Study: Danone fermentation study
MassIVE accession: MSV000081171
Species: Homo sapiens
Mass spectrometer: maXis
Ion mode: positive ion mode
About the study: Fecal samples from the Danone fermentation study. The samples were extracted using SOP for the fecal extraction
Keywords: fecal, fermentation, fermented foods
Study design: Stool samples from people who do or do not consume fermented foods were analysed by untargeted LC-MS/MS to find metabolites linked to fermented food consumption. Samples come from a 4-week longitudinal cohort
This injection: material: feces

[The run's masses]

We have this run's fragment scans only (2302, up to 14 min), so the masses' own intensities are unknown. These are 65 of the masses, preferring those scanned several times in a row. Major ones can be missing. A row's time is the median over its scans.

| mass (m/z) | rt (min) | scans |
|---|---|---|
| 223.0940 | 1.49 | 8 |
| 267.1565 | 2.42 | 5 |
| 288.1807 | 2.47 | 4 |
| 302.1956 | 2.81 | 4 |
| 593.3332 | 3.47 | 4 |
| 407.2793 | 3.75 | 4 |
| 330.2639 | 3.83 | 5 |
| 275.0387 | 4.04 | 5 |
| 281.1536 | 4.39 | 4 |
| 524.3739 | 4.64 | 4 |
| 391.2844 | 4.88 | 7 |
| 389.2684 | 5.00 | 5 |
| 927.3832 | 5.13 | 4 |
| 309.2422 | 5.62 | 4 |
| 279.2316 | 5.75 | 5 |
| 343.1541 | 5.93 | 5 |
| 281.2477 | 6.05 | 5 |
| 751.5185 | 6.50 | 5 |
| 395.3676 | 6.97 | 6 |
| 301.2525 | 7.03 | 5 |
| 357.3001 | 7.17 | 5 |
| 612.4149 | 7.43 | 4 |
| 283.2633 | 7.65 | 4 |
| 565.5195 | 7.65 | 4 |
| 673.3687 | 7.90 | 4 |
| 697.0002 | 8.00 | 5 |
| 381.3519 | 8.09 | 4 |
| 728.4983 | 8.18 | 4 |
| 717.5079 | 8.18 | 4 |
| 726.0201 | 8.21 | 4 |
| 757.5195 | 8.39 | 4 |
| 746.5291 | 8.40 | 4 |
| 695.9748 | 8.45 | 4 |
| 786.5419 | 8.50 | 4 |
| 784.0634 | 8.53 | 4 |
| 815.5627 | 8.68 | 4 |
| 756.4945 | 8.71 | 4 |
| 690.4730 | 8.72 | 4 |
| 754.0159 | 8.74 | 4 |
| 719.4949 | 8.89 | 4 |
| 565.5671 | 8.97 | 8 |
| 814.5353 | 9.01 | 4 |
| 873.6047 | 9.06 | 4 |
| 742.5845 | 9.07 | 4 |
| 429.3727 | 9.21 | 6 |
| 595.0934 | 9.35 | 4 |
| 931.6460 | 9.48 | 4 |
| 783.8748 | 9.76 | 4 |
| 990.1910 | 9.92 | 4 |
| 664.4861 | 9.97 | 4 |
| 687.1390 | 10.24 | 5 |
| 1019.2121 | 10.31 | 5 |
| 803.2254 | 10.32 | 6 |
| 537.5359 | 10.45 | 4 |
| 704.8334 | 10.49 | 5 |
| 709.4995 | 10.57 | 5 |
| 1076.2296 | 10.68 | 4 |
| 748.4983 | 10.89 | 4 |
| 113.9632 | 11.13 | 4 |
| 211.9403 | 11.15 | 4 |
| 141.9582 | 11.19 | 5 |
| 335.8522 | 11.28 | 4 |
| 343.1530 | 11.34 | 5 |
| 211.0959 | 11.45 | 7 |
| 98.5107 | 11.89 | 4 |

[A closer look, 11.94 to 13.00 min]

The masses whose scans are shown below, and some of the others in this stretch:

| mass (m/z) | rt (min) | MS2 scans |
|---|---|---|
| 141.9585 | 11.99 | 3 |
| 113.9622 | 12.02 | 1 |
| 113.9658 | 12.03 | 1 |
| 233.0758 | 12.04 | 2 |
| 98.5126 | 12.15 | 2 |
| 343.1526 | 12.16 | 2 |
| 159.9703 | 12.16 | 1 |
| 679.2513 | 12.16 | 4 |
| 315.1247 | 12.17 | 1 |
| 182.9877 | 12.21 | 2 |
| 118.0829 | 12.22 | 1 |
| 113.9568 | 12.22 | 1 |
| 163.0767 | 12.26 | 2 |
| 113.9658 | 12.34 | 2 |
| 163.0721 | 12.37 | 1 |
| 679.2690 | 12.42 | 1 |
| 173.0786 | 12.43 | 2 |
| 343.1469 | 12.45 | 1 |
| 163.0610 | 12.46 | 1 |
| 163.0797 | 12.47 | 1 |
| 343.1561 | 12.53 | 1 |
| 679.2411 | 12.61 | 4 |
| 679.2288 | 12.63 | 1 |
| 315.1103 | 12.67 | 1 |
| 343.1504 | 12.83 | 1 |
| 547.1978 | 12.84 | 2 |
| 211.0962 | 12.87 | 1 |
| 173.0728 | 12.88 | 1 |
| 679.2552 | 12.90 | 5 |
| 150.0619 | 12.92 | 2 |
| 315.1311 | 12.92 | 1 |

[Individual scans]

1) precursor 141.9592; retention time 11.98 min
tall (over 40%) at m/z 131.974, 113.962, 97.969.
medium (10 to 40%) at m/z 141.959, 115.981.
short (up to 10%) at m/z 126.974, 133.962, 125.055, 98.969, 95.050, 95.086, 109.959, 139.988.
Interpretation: Likely inorganic or metal-containing ion.

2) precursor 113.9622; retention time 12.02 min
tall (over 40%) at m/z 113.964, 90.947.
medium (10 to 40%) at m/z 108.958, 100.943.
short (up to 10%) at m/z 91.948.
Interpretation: Likely inorganic or metal-containing ion. A better scan would help confirm this.

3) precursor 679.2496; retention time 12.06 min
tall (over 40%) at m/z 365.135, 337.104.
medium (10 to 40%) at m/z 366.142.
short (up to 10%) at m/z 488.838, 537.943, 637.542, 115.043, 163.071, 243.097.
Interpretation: Formula candidates: C35H39N2O12+, score 0.10.

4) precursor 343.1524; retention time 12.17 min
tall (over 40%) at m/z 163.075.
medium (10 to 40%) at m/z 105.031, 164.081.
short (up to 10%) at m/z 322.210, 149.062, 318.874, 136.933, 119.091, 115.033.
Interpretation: [M+H]+ of C20H22O5; probably Di(propylene glycol) dibenzoate, CC(COCC(C)OC(=O)c1ccccc1)OC(=O)c1ccccc1 or a near isomer. Likely class: Benzene and substituted derivatives. A better scan would help confirm this.
Candidates for C20H22O5 [M+H]+, with the chance of each: Di(propylene glycol) dibenzoate, CC(COCC(C)OC(=O)c1ccccc1)OC(=O)c1ccccc1, p=0.35; 2-(2-benzoyloxypropoxy)propyl benzoate, CC(COC(=O)c1ccccc1)OCC(C)OC(=O)c1ccccc1, p=0.08; 3-(3-benzoyloxypropoxy)propyl benzoate, O=C(OCCCOCCCOC(=O)c1ccccc1)c1ccccc1, p=0.07; 2-(1-benzoyloxypropan-2-yloxy)propyl benzoate, CC(COC(=O)c1ccccc1)OC(C)COC(=O)c1ccccc1, p=0.06; none of these, p=0.44
Fragment ions: 163.075 = C10H11O2+

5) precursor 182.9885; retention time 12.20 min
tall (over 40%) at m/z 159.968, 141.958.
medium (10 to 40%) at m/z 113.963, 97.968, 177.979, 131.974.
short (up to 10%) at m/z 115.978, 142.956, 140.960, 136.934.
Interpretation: Likely inorganic or metal-containing ion.

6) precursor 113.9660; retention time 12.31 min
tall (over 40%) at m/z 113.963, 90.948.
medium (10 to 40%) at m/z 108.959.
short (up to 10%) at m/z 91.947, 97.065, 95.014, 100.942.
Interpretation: Likely inorganic or metal-containing ion. A better scan would help confirm this.

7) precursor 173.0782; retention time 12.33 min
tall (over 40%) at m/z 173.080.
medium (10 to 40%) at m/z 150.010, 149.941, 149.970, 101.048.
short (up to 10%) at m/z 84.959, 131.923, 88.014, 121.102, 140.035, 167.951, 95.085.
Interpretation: Low-mass fragments fit 95.085 C7H11+.

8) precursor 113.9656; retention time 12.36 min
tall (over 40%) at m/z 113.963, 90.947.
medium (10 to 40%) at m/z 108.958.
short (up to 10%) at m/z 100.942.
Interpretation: Likely inorganic or metal-containing ion. A better scan would help confirm this.

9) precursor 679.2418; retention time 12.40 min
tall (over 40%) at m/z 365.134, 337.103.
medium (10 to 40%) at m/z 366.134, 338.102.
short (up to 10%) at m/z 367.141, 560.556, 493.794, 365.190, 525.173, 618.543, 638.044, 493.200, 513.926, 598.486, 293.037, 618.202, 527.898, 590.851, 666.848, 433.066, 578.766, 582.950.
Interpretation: Ion C35H35N8O5S+, likely [M+H]+ of C35H34N8O5S; structure open. A better scan would help confirm this.
Candidates for C35H34N8O5S [M+H]+, with the chance of each: [C-]#[N+]C(=Cc1cc2c(s1)-c1ccc(N(C)CCOC(=O)NCc3ccc(COc4nc(N)nc5nc[nH]c45)cc3)cc1C2(C)C)C(=O)OC, p=0.21; COC(=O)C(C#N)=Cc1cc2c(s1)-c1ccc(N(C)CCOC(=O)NCc3ccc(COc4nc(N)nc5nc[nH]c45)cc3)cc1C2(C)C, p=0.09; none of these, p=0.70

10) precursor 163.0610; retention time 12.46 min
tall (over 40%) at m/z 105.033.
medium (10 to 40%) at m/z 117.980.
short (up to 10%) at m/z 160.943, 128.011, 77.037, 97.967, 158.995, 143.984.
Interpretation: Tentative composition C7H7N4O+. A better scan would help confirm this.

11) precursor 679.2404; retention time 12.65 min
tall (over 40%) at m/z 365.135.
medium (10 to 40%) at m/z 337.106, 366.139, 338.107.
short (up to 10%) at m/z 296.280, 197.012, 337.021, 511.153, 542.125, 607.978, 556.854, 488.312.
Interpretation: Tentative composition C35H35N8O5S+. A better scan would help confirm this.
Candidates for C35H34N8O5S [M+H]+, with the chance of each: [C-]#[N+]C(=Cc1cc2c(s1)-c1ccc(N(C)CCOC(=O)NCc3ccc(COc4nc(N)nc5nc[nH]c45)cc3)cc1C2(C)C)C(=O)OC, p=0.19; COC(=O)C(C#N)=Cc1cc2c(s1)-c1ccc(N(C)CCOC(=O)NCc3ccc(COc4nc(N)nc5nc[nH]c45)cc3)cc1C2(C)C, p=0.07; none of these, p=0.74

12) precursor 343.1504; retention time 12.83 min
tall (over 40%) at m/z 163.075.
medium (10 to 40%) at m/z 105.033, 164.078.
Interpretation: Formula candidates: C15H23N2O7+, score 0.22.

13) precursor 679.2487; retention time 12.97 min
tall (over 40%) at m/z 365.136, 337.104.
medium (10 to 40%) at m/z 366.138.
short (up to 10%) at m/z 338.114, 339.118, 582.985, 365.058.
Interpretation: Ion C35H35N8O5S+, likely [M+H]+ of C35H34N8O5S; structure open. A better scan would help confirm this.
Candidates for C35H34N8O5S [M+H]+, with the chance of each: [C-]#[N+]C(=Cc1cc2c(s1)-c1ccc(N(C)CCOC(=O)NCc3ccc(COc4nc(N)nc5nc[nH]c45)cc3)cc1C2(C)C)C(=O)OC, p=0.22; COC(=O)C(C#N)=Cc1cc2c(s1)-c1ccc(N(C)CCOC(=O)NCc3ccc(COc4nc(N)nc5nc[nH]c45)cc3)cc1C2(C)C, p=0.11; none of these, p=0.67

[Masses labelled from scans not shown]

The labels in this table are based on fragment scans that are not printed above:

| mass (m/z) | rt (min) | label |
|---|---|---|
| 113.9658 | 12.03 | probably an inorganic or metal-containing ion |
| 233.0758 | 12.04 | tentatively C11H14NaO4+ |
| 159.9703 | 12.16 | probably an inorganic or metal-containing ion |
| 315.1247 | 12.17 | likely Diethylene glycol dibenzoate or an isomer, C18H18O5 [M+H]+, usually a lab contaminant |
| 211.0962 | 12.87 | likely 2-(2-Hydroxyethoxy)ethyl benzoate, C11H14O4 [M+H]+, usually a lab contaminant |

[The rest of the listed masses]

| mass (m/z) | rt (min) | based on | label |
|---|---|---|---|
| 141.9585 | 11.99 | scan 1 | probably an inorganic or metal-containing ion |
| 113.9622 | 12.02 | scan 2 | probably an inorganic or metal-containing ion |
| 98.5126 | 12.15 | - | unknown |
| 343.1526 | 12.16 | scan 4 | likely Di(propylene glycol) dibenzoate or an isomer, C20H22O5 [M+H]+, usually a lab contaminant |
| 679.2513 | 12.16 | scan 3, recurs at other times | unknown (perhaps background, or a peak's tail) |
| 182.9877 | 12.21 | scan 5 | probably an inorganic or metal-containing ion |
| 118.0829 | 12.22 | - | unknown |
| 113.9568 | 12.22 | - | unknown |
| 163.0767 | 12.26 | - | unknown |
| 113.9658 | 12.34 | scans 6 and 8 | probably an inorganic or metal-containing ion |
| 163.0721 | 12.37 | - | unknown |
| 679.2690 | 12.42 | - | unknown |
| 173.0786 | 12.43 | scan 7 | unknown |
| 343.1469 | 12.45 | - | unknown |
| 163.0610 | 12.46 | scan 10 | tentatively C7H7N4O+ |
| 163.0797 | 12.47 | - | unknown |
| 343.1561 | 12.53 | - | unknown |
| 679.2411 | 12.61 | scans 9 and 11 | probably C35H34N8O5S [M+H]+ |
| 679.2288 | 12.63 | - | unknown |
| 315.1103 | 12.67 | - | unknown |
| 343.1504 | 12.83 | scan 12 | unknown |
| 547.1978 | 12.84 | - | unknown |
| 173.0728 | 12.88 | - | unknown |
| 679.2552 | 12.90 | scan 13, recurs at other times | probably C35H34N8O5S [M+H]+ (perhaps background, or a peak's tail) |
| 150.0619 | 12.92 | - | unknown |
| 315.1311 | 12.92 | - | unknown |